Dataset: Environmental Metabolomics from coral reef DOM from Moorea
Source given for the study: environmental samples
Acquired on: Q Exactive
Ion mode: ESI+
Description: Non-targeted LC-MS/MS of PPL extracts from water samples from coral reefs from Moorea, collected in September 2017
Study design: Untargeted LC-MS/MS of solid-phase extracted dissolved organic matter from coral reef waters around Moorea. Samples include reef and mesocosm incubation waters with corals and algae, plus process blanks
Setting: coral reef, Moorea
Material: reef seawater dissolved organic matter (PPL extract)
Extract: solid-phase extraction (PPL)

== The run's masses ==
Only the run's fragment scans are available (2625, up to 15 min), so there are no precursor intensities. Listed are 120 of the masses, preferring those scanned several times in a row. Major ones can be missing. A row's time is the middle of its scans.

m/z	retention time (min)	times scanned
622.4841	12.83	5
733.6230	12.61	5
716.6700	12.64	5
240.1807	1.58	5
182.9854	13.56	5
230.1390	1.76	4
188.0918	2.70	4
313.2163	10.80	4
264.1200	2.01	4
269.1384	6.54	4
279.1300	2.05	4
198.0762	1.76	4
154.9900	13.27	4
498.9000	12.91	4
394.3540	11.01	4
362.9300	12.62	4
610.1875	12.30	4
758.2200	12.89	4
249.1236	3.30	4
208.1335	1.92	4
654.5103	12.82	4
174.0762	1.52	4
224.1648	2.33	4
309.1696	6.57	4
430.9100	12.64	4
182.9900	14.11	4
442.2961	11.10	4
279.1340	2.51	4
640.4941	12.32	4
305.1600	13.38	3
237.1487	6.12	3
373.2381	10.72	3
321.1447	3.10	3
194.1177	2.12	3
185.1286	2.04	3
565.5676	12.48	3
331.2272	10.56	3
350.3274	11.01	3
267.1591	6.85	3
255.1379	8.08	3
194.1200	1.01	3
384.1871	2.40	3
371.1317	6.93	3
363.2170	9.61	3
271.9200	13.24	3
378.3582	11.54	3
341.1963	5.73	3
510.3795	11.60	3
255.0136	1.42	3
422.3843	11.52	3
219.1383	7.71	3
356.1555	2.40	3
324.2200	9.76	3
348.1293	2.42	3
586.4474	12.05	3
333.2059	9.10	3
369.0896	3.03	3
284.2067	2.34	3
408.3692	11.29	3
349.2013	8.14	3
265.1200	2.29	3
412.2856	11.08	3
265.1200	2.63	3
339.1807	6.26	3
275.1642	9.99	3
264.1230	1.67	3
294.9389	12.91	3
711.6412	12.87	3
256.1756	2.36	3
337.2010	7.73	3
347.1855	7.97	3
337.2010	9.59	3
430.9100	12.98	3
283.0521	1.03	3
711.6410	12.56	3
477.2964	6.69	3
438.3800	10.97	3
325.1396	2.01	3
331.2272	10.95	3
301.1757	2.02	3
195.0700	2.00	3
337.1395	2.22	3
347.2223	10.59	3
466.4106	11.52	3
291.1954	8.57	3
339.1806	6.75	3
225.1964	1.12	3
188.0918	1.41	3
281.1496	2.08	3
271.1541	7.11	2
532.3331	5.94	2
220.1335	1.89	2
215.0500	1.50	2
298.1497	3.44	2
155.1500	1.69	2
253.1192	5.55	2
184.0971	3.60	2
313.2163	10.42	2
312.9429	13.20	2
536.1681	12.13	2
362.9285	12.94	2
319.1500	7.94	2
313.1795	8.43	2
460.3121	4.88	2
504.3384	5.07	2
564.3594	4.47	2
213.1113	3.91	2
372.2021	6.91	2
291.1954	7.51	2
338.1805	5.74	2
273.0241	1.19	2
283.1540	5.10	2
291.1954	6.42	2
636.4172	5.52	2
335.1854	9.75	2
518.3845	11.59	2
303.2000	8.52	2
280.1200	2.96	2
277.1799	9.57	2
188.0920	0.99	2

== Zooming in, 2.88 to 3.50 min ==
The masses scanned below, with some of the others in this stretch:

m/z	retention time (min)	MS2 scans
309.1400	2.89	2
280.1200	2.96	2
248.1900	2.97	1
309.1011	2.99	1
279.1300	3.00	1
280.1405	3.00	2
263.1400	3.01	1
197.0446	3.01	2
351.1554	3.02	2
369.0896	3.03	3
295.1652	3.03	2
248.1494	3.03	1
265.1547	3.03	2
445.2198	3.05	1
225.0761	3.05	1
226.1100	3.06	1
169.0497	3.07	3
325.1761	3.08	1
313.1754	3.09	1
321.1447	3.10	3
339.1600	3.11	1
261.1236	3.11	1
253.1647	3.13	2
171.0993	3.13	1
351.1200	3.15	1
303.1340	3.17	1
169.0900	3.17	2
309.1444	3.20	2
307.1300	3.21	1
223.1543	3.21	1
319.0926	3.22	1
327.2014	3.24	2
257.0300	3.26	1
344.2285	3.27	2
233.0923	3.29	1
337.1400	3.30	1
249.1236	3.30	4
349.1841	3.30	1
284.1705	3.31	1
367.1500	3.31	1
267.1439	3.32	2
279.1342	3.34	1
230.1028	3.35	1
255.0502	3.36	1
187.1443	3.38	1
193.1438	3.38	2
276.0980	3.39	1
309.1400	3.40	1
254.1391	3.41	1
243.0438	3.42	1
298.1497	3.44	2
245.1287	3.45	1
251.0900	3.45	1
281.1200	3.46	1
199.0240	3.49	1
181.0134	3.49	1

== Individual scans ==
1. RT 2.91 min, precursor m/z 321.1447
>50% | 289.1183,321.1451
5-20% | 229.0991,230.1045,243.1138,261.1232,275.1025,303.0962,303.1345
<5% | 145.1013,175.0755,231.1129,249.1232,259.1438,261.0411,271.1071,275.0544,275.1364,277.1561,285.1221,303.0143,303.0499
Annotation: Composition C16H21N2O5+; not identified further.
Fragment ions: 321.1451 C16H21N2O5+ precursor; 303.1345 C16H19N2O4+ loss of H2O; 289.1183 C15H17N2O4+ loss of CH4O; 275.1025 C14H15N2O4+ loss of C2H6O; 271.1071 C15H15N2O3+; 261.1232 C14H17N2O3+ loss of C2H4O2; 243.1138 C14H15N2O2+ loss of C2H6O3

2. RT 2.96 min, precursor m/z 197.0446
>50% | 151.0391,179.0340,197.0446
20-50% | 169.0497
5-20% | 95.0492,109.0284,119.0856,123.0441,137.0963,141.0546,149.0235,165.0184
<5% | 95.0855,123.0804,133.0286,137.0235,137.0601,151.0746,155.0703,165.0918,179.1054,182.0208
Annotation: Likely formula C9H8O5 ([M+H]+, ion C9H9O5+).
Fragment ions: 197.0446 C9H9O5+ precursor; 179.0340 C9H7O4+ loss of H2O; 169.0497 C8H9O4+ loss of CO; 165.0184 C8H5O4+ loss of CH4O; 151.0391 C8H7O3+ loss of CH2O2; 149.0235 C8H5O3+ loss of CH4O2; 141.0546 C7H9O3+ loss of C2O2; 123.0441 C7H7O2+ loss of C2H2O3; 109.0284 C6H5O2+ loss of C3H4O3; 95.0492 C6H7O+

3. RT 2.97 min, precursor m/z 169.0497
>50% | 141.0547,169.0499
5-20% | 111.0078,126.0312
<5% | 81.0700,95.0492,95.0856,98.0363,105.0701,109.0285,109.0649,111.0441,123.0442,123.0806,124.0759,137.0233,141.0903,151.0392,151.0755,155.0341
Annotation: Composition C8H9O4+; not identified further. Class: Organooxygen compounds.
Fragment ions: 169.0499 C8H9O4+ precursor; 141.0547 C7H9O3+ loss of CO; 126.0312 C6H6O3+•; 111.0078 C5H3O3+ loss of C3H6O

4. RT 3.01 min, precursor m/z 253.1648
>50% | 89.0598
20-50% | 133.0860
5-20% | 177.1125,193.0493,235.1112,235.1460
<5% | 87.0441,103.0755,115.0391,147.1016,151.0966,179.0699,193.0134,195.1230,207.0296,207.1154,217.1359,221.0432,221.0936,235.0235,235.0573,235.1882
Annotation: Likely formula C11H24O6 ([M+H]+, ion C11H25O6+). Class: Organooxygen compounds.
Fragment ions: 177.1125 C8H17O4+ loss of C3H8O2; 151.0966 C6H15O4+; 133.0860 C6H13O3+; 103.0755 C5H11O2+; 89.0598 C4H9O2+; 87.0441 C4H7O2+

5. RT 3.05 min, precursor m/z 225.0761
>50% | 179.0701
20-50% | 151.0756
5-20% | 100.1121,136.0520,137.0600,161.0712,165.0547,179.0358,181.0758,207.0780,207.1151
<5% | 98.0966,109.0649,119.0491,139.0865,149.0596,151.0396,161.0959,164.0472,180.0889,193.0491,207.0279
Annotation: Likely formula C11H12O5 ([M+H]+, ion C11H13O5+).
Fragment ions: 179.0701 C10H11O3+ loss of CH2O2; 165.0547 C9H9O3+ loss of C2H4O2; 151.0756 C9H11O2+ loss of C2H2O3; 137.0600 C8H9O2+ loss of C3H4O3

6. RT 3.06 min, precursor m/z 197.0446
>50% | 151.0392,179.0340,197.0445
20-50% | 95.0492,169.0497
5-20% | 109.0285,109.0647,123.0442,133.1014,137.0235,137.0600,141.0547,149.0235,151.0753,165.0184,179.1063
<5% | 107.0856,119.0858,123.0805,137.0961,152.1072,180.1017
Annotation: Likely formula C9H8O5 ([M+H]+, ion C9H9O5+).
Fragment ions: 197.0445 C9H9O5+ precursor; 179.0340 C9H7O4+ loss of H2O; 169.0497 C8H9O4+ loss of CO; 165.0184 C8H5O4+ loss of CH4O; 151.0392 C8H7O3+ loss of CH2O2; 149.0235 C8H5O3+ loss of CH4O2; 141.0547 C7H9O3+ loss of C2O2; 137.0235 C7H5O3+ loss of C2H4O2; 123.0442 C7H7O2+ loss of C2H2O3; 109.0647 C7H9O+ loss of C2O4; 109.0285 C6H5O2+ loss of C3H4O3; 95.0492 C6H7O+

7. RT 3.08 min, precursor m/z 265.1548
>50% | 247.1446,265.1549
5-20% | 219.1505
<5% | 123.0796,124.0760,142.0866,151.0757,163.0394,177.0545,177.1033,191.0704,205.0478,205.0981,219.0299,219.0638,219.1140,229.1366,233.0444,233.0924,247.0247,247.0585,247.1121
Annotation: Composition C14H21N2O3+; not identified further.
Fragment ions: 265.1549 C14H21N2O3+ precursor; 247.1446 C14H19N2O2+ loss of H2O

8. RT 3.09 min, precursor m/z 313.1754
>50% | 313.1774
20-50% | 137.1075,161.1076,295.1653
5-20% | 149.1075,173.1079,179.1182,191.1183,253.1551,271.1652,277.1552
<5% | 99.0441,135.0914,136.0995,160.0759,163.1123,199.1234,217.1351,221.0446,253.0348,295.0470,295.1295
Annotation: Ion formula probably C15H25N2O5+. Another ion of the same compound would help confirm this.
Fragment ions: 313.1774 C15H25N2O5+ precursor; 295.1653 C15H23N2O4+ loss of H2O; 277.1552 C15H21N2O3+ loss of 2 H2O; 271.1652 C13H23N2O4+ loss of C2H2O; 253.1551 C13H21N2O3+ loss of C2H4O2; 199.1234 C13H15N2+; 191.1183 C11H15N2O+; 179.1182 C10H15N2O+; 161.1076 C10H13N2+; 160.0759 C10H10NO+; 149.1075 C9H13N2+; 137.1075 C8H13N2+; 136.0995 C8H12N2+•; 135.0914 C8H11N2+; 99.0441 C5H7O2+

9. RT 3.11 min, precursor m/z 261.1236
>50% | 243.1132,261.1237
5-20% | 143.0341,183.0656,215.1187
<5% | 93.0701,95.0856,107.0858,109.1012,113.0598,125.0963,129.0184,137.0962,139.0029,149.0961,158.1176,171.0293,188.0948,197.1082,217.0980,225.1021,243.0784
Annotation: Composition C14H17N2O3+; not identified further.
Fragment ions: 261.1237 C14H17N2O3+ precursor; 243.1132 C14H15N2O2+ loss of H2O; 215.1187 C13H15N2O+ loss of CH2O2

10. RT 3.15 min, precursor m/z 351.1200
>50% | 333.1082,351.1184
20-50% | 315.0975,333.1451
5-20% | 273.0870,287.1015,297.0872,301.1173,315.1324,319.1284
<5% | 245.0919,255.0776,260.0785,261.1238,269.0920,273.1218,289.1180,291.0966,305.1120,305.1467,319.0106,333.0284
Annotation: Composition C16H19N2O7+; not identified further.
Fragment ions: 351.1184 C16H19N2O7+ precursor; 333.1082 C16H17N2O6+ loss of H2O; 315.0975 C16H15N2O5+ loss of 2 H2O; 297.0872 C16H13N2O4+ loss of 3 H2O; 289.1180 C15H17N2O4+ loss of CH2O3; 273.0870 C14H13N2O4+ loss of C2H6O3; 255.0776 C14H11N2O3+

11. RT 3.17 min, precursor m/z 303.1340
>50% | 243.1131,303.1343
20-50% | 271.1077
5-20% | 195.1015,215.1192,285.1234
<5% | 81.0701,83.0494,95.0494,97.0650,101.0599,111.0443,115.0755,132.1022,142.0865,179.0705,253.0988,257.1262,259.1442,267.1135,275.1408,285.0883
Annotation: Composition C16H19N2O4+; not identified further.
Fragment ions: 303.1343 C16H19N2O4+ precursor; 285.1234 C16H17N2O3+ loss of H2O; 271.1077 C15H15N2O3+ loss of CH4O; 243.1131 C14H15N2O2+ loss of C2H4O2; 195.1015 C11H15O3+

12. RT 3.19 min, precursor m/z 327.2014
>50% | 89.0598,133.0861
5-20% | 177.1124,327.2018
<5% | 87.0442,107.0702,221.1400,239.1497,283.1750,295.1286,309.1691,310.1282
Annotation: Composition C14H31O8+; not identified further. Class: Organooxygen compounds.
Fragment ions: 327.2018 C14H31O8+ precursor; 177.1124 C8H17O4+; 133.0861 C6H13O3+; 89.0598 C4H9O2+

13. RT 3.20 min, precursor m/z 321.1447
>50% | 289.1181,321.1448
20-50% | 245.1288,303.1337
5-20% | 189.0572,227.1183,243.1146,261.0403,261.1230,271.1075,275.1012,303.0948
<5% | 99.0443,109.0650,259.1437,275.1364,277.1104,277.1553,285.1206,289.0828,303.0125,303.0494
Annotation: Likely formula C16H20N2O5 ([M+H]+, ion C16H21N2O5+).
Fragment ions: 321.1448 C16H21N2O5+ precursor; 303.1337 C16H19N2O4+ loss of H2O; 289.1181 C15H17N2O4+ loss of CH4O; 277.1553 C15H21N2O3+ loss of CO2; 271.1075 C15H15N2O3+; 261.1230 C14H17N2O3+ loss of C2H4O2; 259.1437 C15H19N2O2+ loss of CH2O3; 245.1288 C14H17N2O2+ loss of C2H4O3; 227.1183 C14H15N2O+ loss of C2H6O4; 109.0650 C7H9O+; 99.0443 C5H7O2+

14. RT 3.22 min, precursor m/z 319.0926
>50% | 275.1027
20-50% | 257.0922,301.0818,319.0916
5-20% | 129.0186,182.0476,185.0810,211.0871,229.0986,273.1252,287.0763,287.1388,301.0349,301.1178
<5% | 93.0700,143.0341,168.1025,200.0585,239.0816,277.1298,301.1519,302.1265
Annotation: Likely formula C15H14N2O6 ([M+H]+, ion C15H15N2O6+).
Candidates for C15H14N2O6 [M+H]+, with the chance of each: CC(=O)c1c(O)oc(=O)c(C(C)=Nc2ccc(O)c(N)c2)c1O (0.37); none of these (0.63)
Fragment ions: 319.0916 C15H15N2O6+ precursor; 301.0818 C15H13N2O5+ loss of H2O; 275.1027 C14H15N2O4+ loss of CO2; 257.0922 C14H13N2O3+ loss of CH2O3; 239.0816 C14H11N2O2+ loss of CH4O4; 211.0871 C13H11N2O+; 143.0341 C6H7O4+; 129.0186 C5H5O4+

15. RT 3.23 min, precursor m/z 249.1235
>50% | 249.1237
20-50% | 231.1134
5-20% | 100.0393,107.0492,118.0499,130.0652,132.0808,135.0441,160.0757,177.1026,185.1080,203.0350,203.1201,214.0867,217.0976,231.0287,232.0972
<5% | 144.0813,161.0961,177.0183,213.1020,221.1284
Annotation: Composition C13H17N2O3+; not identified further.
Fragment ions: 249.1237 C13H17N2O3+ precursor; 232.0972 C13H14NO3+ loss of NH3; 231.1134 C13H15N2O2+ loss of H2O; 221.1284 C12H17N2O2+ loss of CO; 217.0976 C12H13N2O2+ loss of CH4O; 214.0867 C13H12NO2+ loss of H2O + NH3; 213.1020 C13H13N2O+ loss of 2 H2O; 185.1080 C12H13N2+ loss of CH2O2 + H2O; 177.1026 C10H13N2O+ loss of C3H4O2; 161.0961 C11H13O+ loss of C2H4N2O2; 160.0757 C10H10NO+ loss of C3H7NO2; 144.0813 C10H10N+; 135.0441 C8H7O2+; 132.0808 C9H10N+; 130.0652 C9H8N+; 118.0499 C4H8NO3+; 107.0492 C7H7O+; 100.0393 C4H6NO2+

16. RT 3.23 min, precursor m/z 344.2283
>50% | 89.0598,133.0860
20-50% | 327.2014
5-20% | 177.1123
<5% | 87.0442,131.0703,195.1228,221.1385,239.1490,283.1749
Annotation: heptaethylene glycol, OCCOCCOCCOCCOCCOCCOCCO; C14H30O8, [M+NH4]+. No standard was run. Class: Organooxygen compounds.
Candidates for C14H30O8 [M+NH4]+, with the chance of each: heptaethylene glycol, OCCOCCOCCOCCOCCOCCOCCO (0.96); none of these (0.04)
Fragment ions: 327.2014 C14H31O8+ loss of NH3; 177.1123 C8H17O4+; 133.0860 C6H13O3+; 89.0598 C4H9O2+

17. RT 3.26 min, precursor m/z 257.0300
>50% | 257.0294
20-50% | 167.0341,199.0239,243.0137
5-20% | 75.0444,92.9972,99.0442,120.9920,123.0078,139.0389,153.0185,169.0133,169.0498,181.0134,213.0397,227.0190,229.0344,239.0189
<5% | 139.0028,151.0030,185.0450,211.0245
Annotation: Composition C10H9O8+; not identified further.
Fragment ions: 257.0294 C10H9O8+ precursor; 243.0137 C9H7O8+ loss of CH2; 239.0189 C10H7O7+ loss of H2O; 229.0344 C9H9O7+ loss of CO; 227.0190 C9H7O7+ loss of CH2O; 213.0397 C9H9O6+ loss of CO2; 211.0245 C9H7O6+ loss of CH2O2; 199.0239 C8H7O6+ loss of C2H2O2; 185.0450 C8H9O5+ loss of C2O3; 181.0134 C8H5O5+ loss of C2H4O3; 169.0498 C8H9O4+ loss of C2O4; 169.0133 C7H5O5+ loss of C3H4O3; 167.0341 C8H7O4+ loss of C2H2O4; 153.0185 C7H5O4+; 139.0389 C7H7O3+

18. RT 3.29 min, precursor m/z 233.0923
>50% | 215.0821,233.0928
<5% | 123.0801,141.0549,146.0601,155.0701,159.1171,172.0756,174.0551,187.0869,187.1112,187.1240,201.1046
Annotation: Likely formula C12H12N2O3 ([M+H]+, ion C12H13N2O3+).
Candidates for C12H12N2O3 [M+H]+, with the chance of each: nalidixic acid, CCn1cc(C(=O)O)c(=O)c2ccc(C)nc21 (0.25); COc1ccc2nc3n(c(=O)c2c1)CCC3O (0.07); none of these (0.68)
Fragment ions: 233.0928 C12H13N2O3+ precursor; 215.0821 C12H11N2O2+ loss of H2O

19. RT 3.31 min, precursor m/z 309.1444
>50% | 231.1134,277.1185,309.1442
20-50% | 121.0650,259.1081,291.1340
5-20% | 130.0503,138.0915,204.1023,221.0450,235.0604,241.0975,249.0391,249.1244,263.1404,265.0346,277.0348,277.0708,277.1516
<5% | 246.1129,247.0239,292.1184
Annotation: Likely formula C15H20N2O5 ([M+H]+, ion C15H21N2O5+).
Fragment ions: 309.1442 C15H21N2O5+ precursor; 292.1184 C15H18NO5+ loss of NH3; 291.1340 C15H19N2O4+ loss of H2O; 277.1185 C14H17N2O4+ loss of CH4O; 259.1081 C14H15N2O3+; 249.1244 C13H17N2O3+ loss of C2H4O2; 246.1129 C14H16NO3+ loss of CH5NO2; 241.0975 C14H13N2O2+; 235.0604 C12H11O5+ loss of C3H10N2; 231.1134 C13H15N2O2+ loss of C2H6O3; 221.0450 C11H9O5+ loss of C4H12N2; 204.1023 C12H14NO2+; 138.0915 C8H12NO+; 130.0503 C5H8NO3+; 121.0650 C8H9O+

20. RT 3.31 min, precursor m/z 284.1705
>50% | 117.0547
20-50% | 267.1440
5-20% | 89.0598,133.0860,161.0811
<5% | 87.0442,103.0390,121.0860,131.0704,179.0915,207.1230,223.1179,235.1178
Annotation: [M+NH4]+ of C11H22O7; best candidate, uncertain: COC(=O)COCCOCCOCCOCCO. Class: Carboxylic acids and derivatives.
Candidates for C11H22O7 [M+NH4]+, with the chance of each: COC(=O)COCCOCCOCCOCCO (0.69); none of these (0.31)
Fragment ions: 267.1440 C11H23O7+ loss of NH3; 133.0860 C6H13O3+; 117.0547 C5H9O3+; 89.0598 C4H9O2+

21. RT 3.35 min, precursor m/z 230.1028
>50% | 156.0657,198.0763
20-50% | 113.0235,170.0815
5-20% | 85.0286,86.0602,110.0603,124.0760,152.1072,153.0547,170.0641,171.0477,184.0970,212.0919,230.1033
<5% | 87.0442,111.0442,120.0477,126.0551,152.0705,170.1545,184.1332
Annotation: Likely formula C10H15NO5 ([M+H]+, ion C10H16NO5+).
Candidates for C10H15NO5 [M+H]+, with the chance of each: COC(=O)C=CC(=O)NC(C(=O)O)C(C)C (0.11); none of these (0.89)
Fragment ions: 230.1033 C10H16NO5+ precursor; 212.0919 C10H14NO4+ loss of H2O; 198.0763 C9H12NO4+ loss of CH4O; 184.0970 C9H14NO3+ loss of CH2O2; 170.0815 C8H12NO3+ loss of C2H4O2; 156.0657 C7H10NO3+ loss of C3H6O2; 153.0547 C8H9O3+ loss of C2H7NO2; 152.1072 C9H14NO+ loss of CH2O4; 152.0705 C8H10NO2+ loss of C2H6O3; 124.0760 C7H10NO+; 113.0235 C5H5O3+; 111.0442 C6H7O2+; 110.0603 C6H8NO+; 86.0602 C4H8NO+; 85.0286 C4H5O2+

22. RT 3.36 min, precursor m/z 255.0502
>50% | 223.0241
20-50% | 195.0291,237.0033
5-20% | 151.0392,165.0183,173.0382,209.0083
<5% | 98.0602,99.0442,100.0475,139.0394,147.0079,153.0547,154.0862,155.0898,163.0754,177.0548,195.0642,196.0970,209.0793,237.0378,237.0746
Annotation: Likely formula C11H10O7 ([M+H]+, ion C11H11O7+).
Fragment ions: 223.0241 C10H7O6+ loss of CH4O; 209.0083 C9H5O6+ loss of C2H6O; 195.0291 C9H7O5+ loss of C2H4O2; 165.0183 C8H5O4+ loss of C3H6O3; 151.0392 C8H7O3+; 99.0442 C5H7O2+

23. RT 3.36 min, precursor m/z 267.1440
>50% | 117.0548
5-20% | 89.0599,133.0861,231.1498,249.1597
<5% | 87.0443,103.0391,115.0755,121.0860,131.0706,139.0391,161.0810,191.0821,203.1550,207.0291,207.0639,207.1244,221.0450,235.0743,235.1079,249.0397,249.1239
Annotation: Elutes with scan 20, and the two masses fit one molecule, C11H22O7, as [M+NH4]+ there and [M+H]+ here. That would make the ion C11H23O7+.
Candidates for C11H22O7 [M+H]+, with the chance of each: COC(=O)COCCOCCOCCOCCO (0.37); none of these (0.63)
Fragment ions: 133.0861 C6H13O3+; 117.0548 C5H9O3+; 89.0599 C4H9O2+

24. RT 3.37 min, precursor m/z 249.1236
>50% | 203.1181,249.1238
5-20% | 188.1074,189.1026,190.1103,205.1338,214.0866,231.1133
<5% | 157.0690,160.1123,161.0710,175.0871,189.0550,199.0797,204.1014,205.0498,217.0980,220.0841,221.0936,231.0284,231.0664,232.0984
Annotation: Composition C13H17N2O3+; not identified further.
Fragment ions: 249.1238 C13H17N2O3+ precursor; 231.1133 C13H15N2O2+ loss of H2O; 217.0980 C12H13N2O2+ loss of CH4O; 214.0866 C13H12NO2+ loss of H2O + NH3; 205.1338 C12H17N2O+ loss of CO2; 203.1181 C12H15N2O+ loss of CH2O2; 190.1103 C11H14N2O+•; 189.1026 C11H13N2O+ loss of C2H4O2; 188.1074 C12H14NO+ loss of CH3NO2; 175.0871 C10H11N2O+ loss of C3H6O2

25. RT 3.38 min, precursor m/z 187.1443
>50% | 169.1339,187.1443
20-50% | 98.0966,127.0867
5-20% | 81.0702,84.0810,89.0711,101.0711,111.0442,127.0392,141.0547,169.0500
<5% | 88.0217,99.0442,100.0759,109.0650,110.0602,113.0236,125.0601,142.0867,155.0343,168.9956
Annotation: Composition C9H19N2O2+; not identified further.
Fragment ions: 187.1443 C9H19N2O2+ precursor; 169.1339 C9H17N2O+ loss of H2O; 127.0867 C6H11N2O+ loss of C3H8O; 101.0711 C4H9N2O+ loss of C5H10O; 100.0759 C5H10NO+ loss of C4H9NO; 98.0966 C6H12N+ loss of C3H7NO2; 89.0711 C3H9N2O+ loss of C6H10O; 84.0810 C5H10N+; 81.0702 C6H9+

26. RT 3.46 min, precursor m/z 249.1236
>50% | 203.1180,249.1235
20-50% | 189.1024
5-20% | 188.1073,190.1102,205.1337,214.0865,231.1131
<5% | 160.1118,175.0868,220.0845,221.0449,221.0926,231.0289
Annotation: Composition C13H17N2O3+; not identified further.
Fragment ions: 249.1235 C13H17N2O3+ precursor; 231.1131 C13H15N2O2+ loss of H2O; 214.0865 C13H12NO2+ loss of H2O + NH3; 205.1337 C12H17N2O+ loss of CO2; 203.1180 C12H15N2O+ loss of CH2O2; 190.1102 C11H14N2O+•; 189.1024 C11H13N2O+ loss of C2H4O2; 188.1073 C12H14NO+ loss of CH3NO2; 175.0868 C10H11N2O+ loss of C3H6O2

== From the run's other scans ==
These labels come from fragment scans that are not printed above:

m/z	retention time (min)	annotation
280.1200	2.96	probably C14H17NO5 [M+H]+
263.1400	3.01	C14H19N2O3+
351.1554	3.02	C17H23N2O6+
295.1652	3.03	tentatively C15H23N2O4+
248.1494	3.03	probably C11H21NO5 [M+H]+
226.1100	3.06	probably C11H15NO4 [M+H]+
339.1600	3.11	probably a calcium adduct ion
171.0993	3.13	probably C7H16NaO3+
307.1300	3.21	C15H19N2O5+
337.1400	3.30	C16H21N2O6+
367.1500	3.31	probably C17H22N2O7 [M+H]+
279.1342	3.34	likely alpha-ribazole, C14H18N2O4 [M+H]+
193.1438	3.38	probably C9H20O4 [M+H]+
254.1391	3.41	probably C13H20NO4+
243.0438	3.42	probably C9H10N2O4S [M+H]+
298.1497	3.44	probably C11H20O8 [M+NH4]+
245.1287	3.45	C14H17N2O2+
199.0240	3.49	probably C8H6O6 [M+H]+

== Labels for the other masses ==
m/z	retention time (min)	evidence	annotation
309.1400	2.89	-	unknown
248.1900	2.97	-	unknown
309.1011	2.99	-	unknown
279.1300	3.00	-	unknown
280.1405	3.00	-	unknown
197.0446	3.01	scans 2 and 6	probably C9H8O5 [M+H]+
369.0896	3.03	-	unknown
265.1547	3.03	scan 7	C14H21N2O3+
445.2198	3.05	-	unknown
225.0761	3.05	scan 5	probably C11H12O5 [M+H]+
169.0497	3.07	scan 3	C8H9O4+
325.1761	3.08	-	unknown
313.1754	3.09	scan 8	tentatively C15H25N2O5+
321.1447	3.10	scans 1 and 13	probably C16H20N2O5 [M+H]+
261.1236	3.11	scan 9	C14H17N2O3+
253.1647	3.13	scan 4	probably C11H24O6 [M+H]+
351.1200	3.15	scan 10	C16H19N2O7+
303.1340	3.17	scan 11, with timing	probably [M+H-H2O]+ of the molecule that gives 321.1447 (C16H20N2O5)
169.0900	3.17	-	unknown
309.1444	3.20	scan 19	probably C15H20N2O5 [M+H]+
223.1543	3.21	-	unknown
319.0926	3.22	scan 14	probably C15H14N2O6 [M+H]+
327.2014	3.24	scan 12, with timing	probably [M+H]+ of the molecule that gives 344.2285 (heptaethylene glycol), usually a lab contaminant
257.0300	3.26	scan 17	C10H9O8+
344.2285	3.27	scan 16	heptaethylene glycol, C14H30O8 [M+NH4]+, usually a lab contaminant
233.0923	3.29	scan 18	probably C12H12N2O3 [M+H]+
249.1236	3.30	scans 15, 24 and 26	C13H17N2O3+
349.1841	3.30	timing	probably [M+Na]+ of the molecule that gives 344.2285 (heptaethylene glycol), usually a lab contaminant
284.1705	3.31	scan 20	tentatively COC(=O)COCCOCCOCCOCCO, C11H22O7 [M+NH4]+, usually a lab contaminant
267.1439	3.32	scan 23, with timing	probably [M+H]+ of the molecule that gives 284.1705 (tentatively COC(=O)COCCOCCOCCOCCO), usually a lab contaminant
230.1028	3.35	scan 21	probably C10H15NO5 [M+H]+
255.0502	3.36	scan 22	probably C11H10O7 [M+H]+
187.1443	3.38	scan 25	C9H19N2O2+
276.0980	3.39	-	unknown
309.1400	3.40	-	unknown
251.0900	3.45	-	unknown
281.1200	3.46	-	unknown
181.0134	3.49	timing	probably [M+H-H2O]+ of the molecule that gives 199.0240 (C8H6O6)

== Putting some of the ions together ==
- At 3.10 min, 2 masses probably come from one molecule, C16H20N2O5: 321.1447 [M+H]+ and 303.1340 [M+H-H2O]+.
- At 3.27 min, 3 masses probably come from one molecule, heptaethylene glycol (C14H30O8), usually a lab contaminant: 344.2285 [M+NH4]+, 327.2014 [M+H]+ and 349.1841 [M+Na]+.
- At 3.31 min, 2 masses probably come from one molecule, tentatively COC(=O)COCCOCCOCCOCCO (C11H22O7), usually a lab contaminant: 284.1705 [M+NH4]+ and 267.1439 [M+H]+.
- At 3.49 min, 2 masses probably come from one molecule, C8H6O6: 199.0240 [M+H]+ and 181.0134 [M+H-H2O]+.